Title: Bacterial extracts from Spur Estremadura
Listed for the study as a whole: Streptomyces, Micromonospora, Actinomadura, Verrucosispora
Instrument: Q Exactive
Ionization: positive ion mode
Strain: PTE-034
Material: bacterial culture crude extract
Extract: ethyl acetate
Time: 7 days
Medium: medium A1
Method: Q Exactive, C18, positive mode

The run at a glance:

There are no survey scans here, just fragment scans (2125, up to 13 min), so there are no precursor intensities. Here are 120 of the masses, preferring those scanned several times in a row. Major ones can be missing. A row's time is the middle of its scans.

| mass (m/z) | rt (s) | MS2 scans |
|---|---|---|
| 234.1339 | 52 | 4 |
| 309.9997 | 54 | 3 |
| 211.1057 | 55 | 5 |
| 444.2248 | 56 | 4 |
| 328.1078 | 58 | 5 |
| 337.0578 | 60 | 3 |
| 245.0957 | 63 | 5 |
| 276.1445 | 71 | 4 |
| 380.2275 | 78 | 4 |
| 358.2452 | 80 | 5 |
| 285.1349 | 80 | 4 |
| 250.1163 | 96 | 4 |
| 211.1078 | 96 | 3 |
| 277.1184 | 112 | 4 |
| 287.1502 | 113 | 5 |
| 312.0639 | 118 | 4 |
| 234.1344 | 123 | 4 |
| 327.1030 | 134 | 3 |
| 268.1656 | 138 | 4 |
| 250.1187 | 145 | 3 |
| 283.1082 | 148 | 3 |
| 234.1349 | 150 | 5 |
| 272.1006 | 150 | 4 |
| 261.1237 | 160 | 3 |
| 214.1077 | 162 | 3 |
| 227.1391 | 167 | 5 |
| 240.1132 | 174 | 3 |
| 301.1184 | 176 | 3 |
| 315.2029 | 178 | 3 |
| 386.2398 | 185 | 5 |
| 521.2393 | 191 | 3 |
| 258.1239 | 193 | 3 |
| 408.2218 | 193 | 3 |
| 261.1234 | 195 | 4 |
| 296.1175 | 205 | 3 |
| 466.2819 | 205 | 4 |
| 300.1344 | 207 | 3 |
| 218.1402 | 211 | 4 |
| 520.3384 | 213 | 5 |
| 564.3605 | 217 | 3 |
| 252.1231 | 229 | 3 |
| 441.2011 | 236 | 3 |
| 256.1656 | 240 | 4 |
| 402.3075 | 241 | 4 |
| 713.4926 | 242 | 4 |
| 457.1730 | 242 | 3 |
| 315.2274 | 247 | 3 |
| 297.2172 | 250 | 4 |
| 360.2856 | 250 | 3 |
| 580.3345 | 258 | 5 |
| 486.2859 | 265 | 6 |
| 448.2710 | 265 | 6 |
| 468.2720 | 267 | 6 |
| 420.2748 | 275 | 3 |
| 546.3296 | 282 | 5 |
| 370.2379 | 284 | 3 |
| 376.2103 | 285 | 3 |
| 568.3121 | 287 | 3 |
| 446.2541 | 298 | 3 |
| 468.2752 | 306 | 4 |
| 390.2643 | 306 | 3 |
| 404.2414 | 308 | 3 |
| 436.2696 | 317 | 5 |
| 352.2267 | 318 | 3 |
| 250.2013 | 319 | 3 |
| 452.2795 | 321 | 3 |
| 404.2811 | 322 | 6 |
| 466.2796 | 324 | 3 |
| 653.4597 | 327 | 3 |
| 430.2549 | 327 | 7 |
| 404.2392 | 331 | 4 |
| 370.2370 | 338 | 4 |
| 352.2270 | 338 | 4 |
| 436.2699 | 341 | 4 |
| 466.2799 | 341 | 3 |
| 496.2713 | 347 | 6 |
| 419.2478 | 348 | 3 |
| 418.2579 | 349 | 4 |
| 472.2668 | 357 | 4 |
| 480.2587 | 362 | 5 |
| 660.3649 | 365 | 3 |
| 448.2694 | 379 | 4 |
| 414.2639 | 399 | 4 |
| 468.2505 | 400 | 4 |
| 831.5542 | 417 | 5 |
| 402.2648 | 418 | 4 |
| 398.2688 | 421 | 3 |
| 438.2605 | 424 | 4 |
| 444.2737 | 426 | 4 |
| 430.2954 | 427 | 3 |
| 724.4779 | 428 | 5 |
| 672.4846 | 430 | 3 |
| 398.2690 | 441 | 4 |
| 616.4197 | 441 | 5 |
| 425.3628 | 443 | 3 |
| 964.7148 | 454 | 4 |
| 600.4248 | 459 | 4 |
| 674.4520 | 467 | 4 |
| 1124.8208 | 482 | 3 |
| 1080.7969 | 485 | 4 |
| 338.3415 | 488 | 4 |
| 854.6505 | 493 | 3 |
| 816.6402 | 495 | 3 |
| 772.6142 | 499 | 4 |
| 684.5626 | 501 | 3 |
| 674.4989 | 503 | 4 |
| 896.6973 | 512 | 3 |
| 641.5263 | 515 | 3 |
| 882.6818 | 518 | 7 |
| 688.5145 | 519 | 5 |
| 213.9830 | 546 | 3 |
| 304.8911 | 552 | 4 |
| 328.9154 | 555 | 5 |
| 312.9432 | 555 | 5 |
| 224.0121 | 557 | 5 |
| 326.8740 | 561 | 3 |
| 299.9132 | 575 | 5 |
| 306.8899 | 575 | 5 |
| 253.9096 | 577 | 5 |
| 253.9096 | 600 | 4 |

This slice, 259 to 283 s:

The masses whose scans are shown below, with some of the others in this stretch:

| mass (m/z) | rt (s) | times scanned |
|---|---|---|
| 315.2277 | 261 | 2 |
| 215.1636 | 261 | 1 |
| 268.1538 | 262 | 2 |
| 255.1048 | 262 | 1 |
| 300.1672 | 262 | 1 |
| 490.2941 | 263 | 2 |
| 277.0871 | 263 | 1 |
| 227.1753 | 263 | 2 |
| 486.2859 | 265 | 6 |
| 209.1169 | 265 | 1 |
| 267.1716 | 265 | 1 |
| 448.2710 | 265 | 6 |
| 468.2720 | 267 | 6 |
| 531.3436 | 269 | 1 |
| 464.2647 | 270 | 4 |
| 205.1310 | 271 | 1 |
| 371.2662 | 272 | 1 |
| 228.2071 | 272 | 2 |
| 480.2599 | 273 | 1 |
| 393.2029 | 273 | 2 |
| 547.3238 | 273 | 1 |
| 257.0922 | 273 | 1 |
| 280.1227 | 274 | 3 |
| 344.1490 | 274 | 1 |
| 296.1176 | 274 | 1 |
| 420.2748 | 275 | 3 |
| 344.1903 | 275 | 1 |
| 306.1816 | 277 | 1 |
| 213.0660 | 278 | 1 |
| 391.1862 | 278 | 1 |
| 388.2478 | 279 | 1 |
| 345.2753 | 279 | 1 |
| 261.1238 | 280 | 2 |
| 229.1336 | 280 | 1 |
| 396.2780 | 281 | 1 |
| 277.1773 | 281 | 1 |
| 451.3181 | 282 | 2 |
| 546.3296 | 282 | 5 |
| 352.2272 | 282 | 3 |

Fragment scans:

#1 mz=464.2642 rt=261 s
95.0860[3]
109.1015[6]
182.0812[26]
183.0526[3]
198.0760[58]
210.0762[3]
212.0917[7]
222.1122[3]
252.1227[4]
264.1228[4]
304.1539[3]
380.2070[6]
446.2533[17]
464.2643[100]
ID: Tentative composition C25H38NO7+.
Peaks:
464.2643 precursor
446.2533 C25H36NO6+ (loss of H2O)
380.2070 C20H30NO6+ (loss of C5H8O)
304.1539 C17H22NO4+
264.1228 C14H18NO4+
252.1227 C13H18NO4+
222.1122 C12H16NO3+
212.0917 C10H14NO4+
210.0762 C10H12NO4+
198.0760 C9H12NO4+
182.0812 C9H12NO3+
109.1015 C8H13+
95.0860 C7H11+

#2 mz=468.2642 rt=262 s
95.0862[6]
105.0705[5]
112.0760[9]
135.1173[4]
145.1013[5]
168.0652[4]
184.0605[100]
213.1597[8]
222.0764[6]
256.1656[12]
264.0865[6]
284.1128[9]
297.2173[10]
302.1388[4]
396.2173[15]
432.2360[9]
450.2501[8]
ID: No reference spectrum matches. No formula scored well. By mass alone: 145.1013 C11H13+, 95.0862 C7H11+.

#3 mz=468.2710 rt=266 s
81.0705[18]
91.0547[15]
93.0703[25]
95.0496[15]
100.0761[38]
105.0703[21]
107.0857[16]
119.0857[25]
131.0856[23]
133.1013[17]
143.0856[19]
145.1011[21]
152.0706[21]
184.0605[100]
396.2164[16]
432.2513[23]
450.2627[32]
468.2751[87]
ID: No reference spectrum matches. Ranked ion formulas (unconfirmed): C21H43NO8P+ 0.53; C23H38N3O7+ 0.43. The first would be C21H42NO8P as [M+H]+. Assuming C21H43NO8P+: peaks explained: 450.2627 C21H41NO7P+, 432.2513 C21H39NO6P+, 396.2164 C17H35NO7P+, 184.0605 C8H10NO4+, 152.0706 C8H10NO2+, 145.1011 C11H13+, 143.0856 C11H11+, 133.1013 C10H13+, 131.0856 C10H11+, 119.0857 C9H11+, 107.0857 C8H11+, 105.0703 C8H9+, 100.0761 C5H10NO+, 95.0496 C6H7O+, 93.0703 C7H9+, 91.0547 C7H7+, 81.0705 C6H9+. Losses from the precursor: H2O to 450.2627, 2 H2O to 432.2513.

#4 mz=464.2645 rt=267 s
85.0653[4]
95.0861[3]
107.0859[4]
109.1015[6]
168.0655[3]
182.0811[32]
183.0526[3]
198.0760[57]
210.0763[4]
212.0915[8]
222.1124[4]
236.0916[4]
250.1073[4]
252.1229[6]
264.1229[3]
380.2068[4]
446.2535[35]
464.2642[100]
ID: Tentative composition C25H38NO7+.
Peaks:
464.2642 precursor
446.2535 C25H36NO6+ (loss of H2O)
380.2068 C20H30NO6+ (loss of C5H8O)
264.1229 C14H18NO4+
252.1229 C13H18NO4+
250.1073 C13H16NO4+
236.0916 C12H14NO4+
222.1124 C12H16NO3+
212.0915 C10H14NO4+
210.0763 C10H12NO4+
198.0760 C9H12NO4+
182.0811 C9H12NO3+
168.0655 C8H10NO3+
109.1015 C8H13+
107.0859 C8H11+
95.0861 C7H11+
85.0653 C5H9O+

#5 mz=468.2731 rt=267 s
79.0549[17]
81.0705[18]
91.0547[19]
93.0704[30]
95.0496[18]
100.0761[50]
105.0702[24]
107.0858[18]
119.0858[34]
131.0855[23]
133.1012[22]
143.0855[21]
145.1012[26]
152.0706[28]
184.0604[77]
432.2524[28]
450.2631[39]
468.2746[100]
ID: Tentative composition C28H38NO5+. This scan alone may not settle the call.
Peaks:
468.2746 precursor
450.2631 C28H36NO4+ (loss of H2O)
432.2524 C28H34NO3+ (loss of 2 H2O)
184.0604 C8H10NO4+
152.0706 C8H10NO2+
145.1012 C11H13+
143.0855 C11H11+
133.1012 C10H13+
131.0855 C10H11+
119.0858 C9H11+
107.0858 C8H11+
105.0702 C8H9+
100.0761 C5H10NO+
95.0496 C6H7O+
93.0704 C7H9+
91.0547 C7H7+
81.0705 C6H9+
79.0549 C6H7+

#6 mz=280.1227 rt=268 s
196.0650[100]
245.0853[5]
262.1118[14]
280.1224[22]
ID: C12H18N5OS+; most likely C12H17N5OS as [M+H]+. No structure assigned.
Ranked candidates for C12H17N5OS [M+H]+:
CSc1nc(NCC=C(C)CO)c2c(ncn2C)n1, p=0.19
CSc1nc(NCC=C(C)CO)c2ncn(C)c2n1 (in silico), p=0.06
CSc1nc(N(C)CC=C(C)CO)c2[nH]cnc2n1 (in silico), p=0.04
not listed, p=0.71
Peaks:
280.1224 precursor
262.1118 C12H16N5S+ (loss of H2O)
245.0853 C12H13N4S+ (loss of H2O + NH3)
196.0650 C7H10N5S+ (loss of C5H8O)

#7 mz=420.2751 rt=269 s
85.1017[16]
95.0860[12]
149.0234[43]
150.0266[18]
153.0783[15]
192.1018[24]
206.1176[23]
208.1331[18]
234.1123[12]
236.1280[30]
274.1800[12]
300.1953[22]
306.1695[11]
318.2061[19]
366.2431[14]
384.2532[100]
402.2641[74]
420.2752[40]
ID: C24H38NO5+; most likely C24H37NO5 as [M+H]+. No structure assigned.
Ranked candidates for C24H37NO5 [M+H]+:
CC=C(C)C(O)C(C)C=C(C)C(O)C(O)CC(C)=CCc1nc(OC)cc(O)c1C (in silico), p=0.14
not listed, p=0.86
Peaks:
420.2752 precursor
402.2641 C24H36NO4+ (loss of H2O)
384.2532 C24H34NO3+ (loss of 2 H2O)
366.2431 C24H32NO2+ (loss of 3 H2O)
318.2061 C19H28NO3+
306.1695 C17H24NO4+
300.1953 C19H26NO2+
274.1800 C17H24NO2+
236.1280 C13H18NO3+
234.1123 C13H16NO3+
208.1331 C12H18NO2+
206.1176 C12H16NO2+
192.1018 C11H14NO2+
153.0783 C8H11NO2+•
149.0234 C8H5O3+
95.0860 C7H11+
85.1017 C6H13+

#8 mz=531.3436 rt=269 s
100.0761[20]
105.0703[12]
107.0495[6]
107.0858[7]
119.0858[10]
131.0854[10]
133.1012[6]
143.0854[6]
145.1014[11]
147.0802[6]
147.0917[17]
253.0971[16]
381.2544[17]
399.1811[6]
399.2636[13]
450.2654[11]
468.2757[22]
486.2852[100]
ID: Composition C30H47N2O6+; not identified further.
Peaks:
486.2852 C28H40NO6+ (loss of C2H7N)
468.2757 C28H38NO5+
450.2654 C28H36NO4+
399.2636 C24H35N2O3+
381.2544 C24H33N2O2+
253.0971 C15H13N2O2+
147.0917 C9H11N2+
147.0802 C10H11O+
145.1014 C11H13+
143.0854 C11H11+
133.1012 C10H13+
131.0854 C10H11+
119.0858 C9H11+
107.0858 C8H11+
107.0495 C7H7O+
105.0703 C8H9+
100.0761 C5H10NO+

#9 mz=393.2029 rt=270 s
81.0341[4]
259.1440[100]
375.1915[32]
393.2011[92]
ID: C20H29N2O6+; most likely C20H28N2O6 as [M+H]+. No structure assigned.
Ranked candidates for C20H28N2O6 [M+H]+:
Hunanamycin A, Cc1cc2c3c(c1C)C(C)(C)CCn3c(=O)c(=O)n2CC(O)C(O)C(O)CO, p=0.49
Cc1cc2nc(OCC(O)C(O)C(O)CO)c(=O)n3c2c(c1C)C(C)(C)CC3, p=0.17
not listed, p=0.34
Peaks:
393.2011 precursor
375.1915 C20H27N2O5+ (loss of H2O)
259.1440 C15H19N2O2+
81.0341 C5H5O+

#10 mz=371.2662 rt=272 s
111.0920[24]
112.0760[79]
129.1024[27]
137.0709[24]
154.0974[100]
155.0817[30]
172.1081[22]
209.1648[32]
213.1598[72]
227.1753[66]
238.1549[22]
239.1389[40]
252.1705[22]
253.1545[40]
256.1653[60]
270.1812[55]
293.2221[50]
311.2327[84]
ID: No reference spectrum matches. Ranked ion formulas (unconfirmed): C18H35N4O4+ 0.25. By mass alone: 154.0974 C7H12N3O+, 111.0920 C6H11N2+.

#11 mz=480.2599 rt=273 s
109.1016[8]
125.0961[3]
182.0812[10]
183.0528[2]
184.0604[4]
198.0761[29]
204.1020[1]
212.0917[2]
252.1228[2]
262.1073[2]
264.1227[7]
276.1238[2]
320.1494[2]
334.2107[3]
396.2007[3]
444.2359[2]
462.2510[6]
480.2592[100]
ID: Tentative composition C26H34N5O4+. This scan alone may not settle the call.
Peaks:
480.2592 precursor
462.2510 C26H32N5O3+ (loss of H2O)
320.1494 C18H18N5O+
264.1227 C14H18NO4+
262.1073 C14H16NO4+
252.1228 C13H18NO4+
212.0917 C10H14NO4+
204.1020 C12H14NO2+
198.0761 C9H12NO4+
184.0604 C8H10NO4+
182.0812 C9H12NO3+
125.0961 C8H13O+
109.1016 C8H13+

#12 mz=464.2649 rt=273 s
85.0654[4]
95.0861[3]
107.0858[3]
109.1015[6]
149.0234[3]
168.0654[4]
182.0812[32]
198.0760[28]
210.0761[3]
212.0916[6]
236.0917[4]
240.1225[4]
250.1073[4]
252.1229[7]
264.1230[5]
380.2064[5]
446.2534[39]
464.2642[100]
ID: Tentative composition C25H38NO7+.
Peaks:
464.2642 precursor
446.2534 C25H36NO6+ (loss of H2O)
380.2064 C20H30NO6+ (loss of C5H8O)
264.1230 C14H18NO4+
252.1229 C13H18NO4+
250.1073 C13H16NO4+
240.1225 C12H18NO4+
236.0917 C12H14NO4+
212.0916 C10H14NO4+
210.0761 C10H12NO4+
198.0760 C9H12NO4+
182.0812 C9H12NO3+
168.0654 C8H10NO3+
149.0234 C8H5O3+
109.1015 C8H13+
107.0858 C8H11+
95.0861 C7H11+
85.0654 C5H9O+

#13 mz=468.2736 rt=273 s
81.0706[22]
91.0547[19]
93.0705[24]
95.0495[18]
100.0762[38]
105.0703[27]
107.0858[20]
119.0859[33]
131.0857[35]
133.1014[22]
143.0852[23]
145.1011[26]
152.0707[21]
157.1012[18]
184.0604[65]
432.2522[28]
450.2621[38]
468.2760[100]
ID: Composition C28H38NO5+; not identified further. This scan alone may not settle the call.
Peaks:
468.2760 precursor
450.2621 C28H36NO4+ (loss of H2O)
432.2522 C28H34NO3+ (loss of 2 H2O)
184.0604 C8H10NO4+
157.1012 C12H13+
152.0707 C8H10NO2+
145.1011 C11H13+
143.0852 C11H11+
133.1014 C10H13+
131.0857 C10H11+
119.0859 C9H11+
107.0858 C8H11+
105.0703 C8H9+
100.0762 C5H10NO+
95.0495 C6H7O+
93.0705 C7H9+
91.0547 C7H7+
81.0706 C6H9+

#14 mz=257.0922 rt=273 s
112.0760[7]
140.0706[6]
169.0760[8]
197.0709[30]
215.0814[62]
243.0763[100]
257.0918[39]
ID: C14H13N2O3+; most likely C14H12N2O3 as [M+H]+. No structure assigned.
Ranked candidates for C14H12N2O3 [M+H]+:
Harmic Acid Methyl Ester, COC(=O)c1nccc2c1[nH]c1cc(OC)ccc12, p=0.09
methyl 9-methyl-4-oxo-1H-pyrido[2,3-b]indole-2-carboxylate, COC(=O)c1cc(=O)c2c3ccccc3n(C)c2[nH]1, p=0.06
COC(=O)c1cc2c([nH]c3ccc(O)cc32)c(C)n1 (in silico), p=0.04
methyl 6-methoxy-9H-pyrido[3,4-b]indole-1-carboxylate, COC(=O)c1nccc2c1[nH]c1ccc(OC)cc12, p=0.04
COC(=O)c1ncc(OC)c2c1[nH]c1ccccc12, p=0.03
not listed, p=0.74
Peaks:
257.0918 precursor
243.0763 C13H11N2O3+ (loss of CH2)
215.0814 C12H11N2O2+ (loss of C2H2O)
197.0709 C12H9N2O+ (loss of C2H4O2)
169.0760 C11H9N2+ (loss of C3H4O3)

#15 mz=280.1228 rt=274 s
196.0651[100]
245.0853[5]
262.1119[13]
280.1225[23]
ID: C12H18N5OS+; most likely C12H17N5OS as [M+H]+. No structure assigned.
Ranked candidates for C12H17N5OS [M+H]+:
CSc1nc(NCC=C(C)CO)c2c(ncn2C)n1, p=0.19
CSc1nc(NCC=C(C)CO)c2ncn(C)c2n1 (in silico), p=0.06
CSc1nc(N(C)CC=C(C)CO)c2[nH]cnc2n1 (in silico), p=0.04
not listed, p=0.71
Peaks:
280.1225 precursor
262.1119 C12H16N5S+ (loss of H2O)
245.0853 C12H13N4S+ (loss of H2O + NH3)
196.0651 C7H10N5S+ (loss of C5H8O)

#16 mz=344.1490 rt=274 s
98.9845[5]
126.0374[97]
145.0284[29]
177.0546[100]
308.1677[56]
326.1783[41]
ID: Composition C19H22NO5+; not identified further. Much of the strong signal is not assigned to this ion.

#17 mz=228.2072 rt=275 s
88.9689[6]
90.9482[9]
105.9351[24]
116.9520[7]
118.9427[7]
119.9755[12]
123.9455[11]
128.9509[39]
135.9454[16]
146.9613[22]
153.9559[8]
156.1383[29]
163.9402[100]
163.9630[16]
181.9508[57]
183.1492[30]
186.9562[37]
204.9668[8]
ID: Likely inorganic or metal-containing ion. This scan alone may not settle the call.

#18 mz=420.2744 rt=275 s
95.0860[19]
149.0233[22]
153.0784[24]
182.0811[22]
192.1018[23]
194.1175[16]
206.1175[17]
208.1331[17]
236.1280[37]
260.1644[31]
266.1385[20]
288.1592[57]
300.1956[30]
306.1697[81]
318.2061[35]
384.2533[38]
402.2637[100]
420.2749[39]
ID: C24H38NO5+; most likely C24H37NO5 as [M+H]+. No structure assigned. Class: Prenol lipids.
Peaks:
420.2749 precursor
402.2637 C24H36NO4+ (loss of H2O)
384.2533 C24H34NO3+ (loss of 2 H2O)
318.2061 C19H28NO3+
306.1697 C17H24NO4+
300.1956 C19H26NO2+
288.1592 C17H22NO3+
266.1385 C14H20NO4+
260.1644 C16H22NO2+
236.1280 C13H18NO3+
208.1331 C12H18NO2+
206.1175 C12H16NO2+
194.1175 C11H16NO2+
192.1018 C11H14NO2+
182.0811 C9H12NO3+
153.0784 C8H11NO2+•
149.0233 C8H5O3+
95.0860 C7H11+

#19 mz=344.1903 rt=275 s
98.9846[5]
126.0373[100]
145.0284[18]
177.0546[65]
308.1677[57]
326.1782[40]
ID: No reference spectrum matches. Ranked ion formulas (unconfirmed): C17H30NO4S+ 0.78. The first would be C17H29NO4S as [M+H]+. Assuming C17H30NO4S+: fragment formulas: 326.1782 C17H28NO3S+, 308.1677 C17H26NO2S+, 177.0546 C10H9O3+, 145.0284 C9H5O2+, 126.0373 C6H8NS+.

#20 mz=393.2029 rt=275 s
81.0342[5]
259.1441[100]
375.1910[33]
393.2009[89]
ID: C20H29N2O6+; most likely C20H28N2O6 as [M+H]+. No structure assigned. Class: Diazanaphthalenes.
Ranked candidates for C20H28N2O6 [M+H]+:
Hunanamycin A, Cc1cc2c3c(c1C)C(C)(C)CCn3c(=O)c(=O)n2CC(O)C(O)C(O)CO, p=0.49
Cc1cc2nc(OCC(O)C(O)C(O)CO)c(=O)n3c2c(c1C)C(C)(C)CC3, p=0.17
not listed, p=0.34
Peaks:
393.2009 precursor
375.1910 C20H27N2O5+ (loss of H2O)
259.1441 C15H19N2O2+
81.0342 C5H5O+

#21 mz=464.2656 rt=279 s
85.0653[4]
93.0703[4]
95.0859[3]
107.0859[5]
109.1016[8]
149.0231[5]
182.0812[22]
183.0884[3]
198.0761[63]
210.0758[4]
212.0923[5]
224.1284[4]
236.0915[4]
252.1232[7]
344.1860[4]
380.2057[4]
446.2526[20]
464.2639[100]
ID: Tentative composition C25H38NO7+.
Peaks:
464.2639 precursor
446.2526 C25H36NO6+ (loss of H2O)
380.2057 C20H30NO6+ (loss of C5H8O)
344.1860 C20H26NO4+
252.1232 C13H18NO4+
236.0915 C12H14NO4+
224.1284 C12H18NO3+
212.0923 C10H14NO4+
210.0758 C10H12NO4+
198.0761 C9H12NO4+
182.0812 C9H12NO3+
149.0231 C8H5O3+
109.1016 C8H13+
107.0859 C8H11+
95.0859 C7H11+
93.0703 C7H9+
85.0653 C5H9O+

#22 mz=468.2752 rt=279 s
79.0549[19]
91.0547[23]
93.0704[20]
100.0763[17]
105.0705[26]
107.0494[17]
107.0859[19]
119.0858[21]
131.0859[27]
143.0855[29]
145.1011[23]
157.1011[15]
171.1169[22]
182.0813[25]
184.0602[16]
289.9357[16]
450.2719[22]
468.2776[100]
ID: Composition C28H38NO5+; not identified further.
Ranked candidates for C28H39NO6 [M+H-H2O]+:
Dracolactam B, CC1=CC=CC2OC(CC2O)C(O)C(O)C(C)C=CC=CC=CC(=O)NC(C)CC(O)C=CC=C1, p=0.10
not listed, p=0.90
Peaks:
468.2776 precursor
184.0602 C8H10NO4+
182.0813 C9H12NO3+
171.1169 C13H15+
157.1011 C12H13+
145.1011 C11H13+
143.0855 C11H11+
131.0859 C10H11+
119.0858 C9H11+
107.0859 C8H11+
107.0494 C7H7O+
105.0705 C8H9+
100.0763 C5H10NO+
93.0704 C7H9+
91.0547 C7H7+
79.0549 C6H7+

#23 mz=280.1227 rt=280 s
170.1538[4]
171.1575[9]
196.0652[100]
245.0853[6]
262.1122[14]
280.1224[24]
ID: C12H18N5OS+; most likely C12H17N5OS as [M+H]+. No structure assigned.
Ranked candidates for C12H17N5OS [M+H]+:
CSc1nc(NCC=C(C)CO)c2c(ncn2C)n1, p=0.19
CSc1nc(NCC=C(C)CO)c2ncn(C)c2n1 (in silico), p=0.06
CSc1nc(N(C)CC=C(C)CO)c2[nH]cnc2n1 (in silico), p=0.04
not listed, p=0.71
Peaks:
280.1224 precursor
262.1122 C12H16N5S+ (loss of H2O)
245.0853 C12H13N4S+ (loss of H2O + NH3)
196.0652 C7H10N5S+ (loss of C5H8O)

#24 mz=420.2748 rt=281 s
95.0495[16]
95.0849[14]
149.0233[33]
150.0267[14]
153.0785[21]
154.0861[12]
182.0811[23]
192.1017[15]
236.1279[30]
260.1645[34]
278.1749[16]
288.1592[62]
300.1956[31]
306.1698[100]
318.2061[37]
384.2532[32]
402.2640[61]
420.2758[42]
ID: C24H38NO5+; most likely C24H37NO5 as [M+H]+. No structure assigned. Class: Prenol lipids.
Peaks:
420.2758 precursor
402.2640 C24H36NO4+ (loss of H2O)
384.2532 C24H34NO3+ (loss of 2 H2O)
318.2061 C19H28NO3+
306.1698 C17H24NO4+
300.1956 C19H26NO2+
288.1592 C17H22NO3+
278.1749 C16H24NO3+
260.1645 C16H22NO2+
236.1279 C13H18NO3+
192.1017 C11H14NO2+
182.0811 C9H12NO3+
154.0861 C8H12NO2+
153.0785 C8H11NO2+•
149.0233 C8H5O3+
95.0849 C7H11+
95.0495 C6H7O+

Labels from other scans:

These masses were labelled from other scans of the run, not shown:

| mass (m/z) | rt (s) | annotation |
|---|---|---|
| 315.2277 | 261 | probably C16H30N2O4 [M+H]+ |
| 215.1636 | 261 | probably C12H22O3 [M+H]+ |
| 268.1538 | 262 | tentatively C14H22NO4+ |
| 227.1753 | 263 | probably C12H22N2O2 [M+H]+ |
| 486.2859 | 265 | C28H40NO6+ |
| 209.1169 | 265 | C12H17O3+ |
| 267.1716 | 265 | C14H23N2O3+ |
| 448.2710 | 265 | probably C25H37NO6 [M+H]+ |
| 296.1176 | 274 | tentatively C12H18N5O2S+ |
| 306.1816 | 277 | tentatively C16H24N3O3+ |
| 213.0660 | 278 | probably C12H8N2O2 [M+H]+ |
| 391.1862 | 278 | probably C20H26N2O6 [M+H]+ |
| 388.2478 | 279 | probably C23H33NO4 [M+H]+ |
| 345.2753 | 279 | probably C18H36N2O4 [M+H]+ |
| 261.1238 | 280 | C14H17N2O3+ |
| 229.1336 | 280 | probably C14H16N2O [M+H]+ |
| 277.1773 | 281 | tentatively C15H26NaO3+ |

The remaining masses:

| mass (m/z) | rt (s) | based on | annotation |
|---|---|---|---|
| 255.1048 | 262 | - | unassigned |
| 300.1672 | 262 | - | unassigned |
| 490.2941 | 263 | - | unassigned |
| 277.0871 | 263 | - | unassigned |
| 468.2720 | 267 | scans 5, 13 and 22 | tentatively C28H38NO5+ |
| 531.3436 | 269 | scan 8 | C30H47N2O6+ |
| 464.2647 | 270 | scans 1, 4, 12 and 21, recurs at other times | tentatively C25H38NO7+ (perhaps background, or a peak's tail) |
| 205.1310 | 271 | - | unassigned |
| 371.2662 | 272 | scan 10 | unassigned |
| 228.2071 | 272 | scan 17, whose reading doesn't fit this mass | unassigned |
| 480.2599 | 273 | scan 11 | tentatively C26H34N5O4+ |
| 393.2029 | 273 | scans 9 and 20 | probably C20H28N2O6 [M+H]+ |
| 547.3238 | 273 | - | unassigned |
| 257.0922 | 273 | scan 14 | probably C14H12N2O3 [M+H]+ |
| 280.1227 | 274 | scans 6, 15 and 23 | probably C12H17N5OS [M+H]+ |
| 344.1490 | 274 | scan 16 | probably C19H22NO5+ (the spectrum may be mixed) |
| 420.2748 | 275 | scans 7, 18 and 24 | probably C24H37NO5 [M+H]+ |
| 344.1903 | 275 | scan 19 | unassigned |
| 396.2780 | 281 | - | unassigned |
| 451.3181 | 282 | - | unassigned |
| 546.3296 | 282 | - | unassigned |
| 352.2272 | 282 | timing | probably [M+H-2H2O]+ of the molecule that gives 388.2478 (C23H33NO4) |

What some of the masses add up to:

- At 279 s, 2 masses probably come from one molecule, C23H33NO4: 388.2478 [M+H]+ and 352.2272 [M+H-2H2O]+.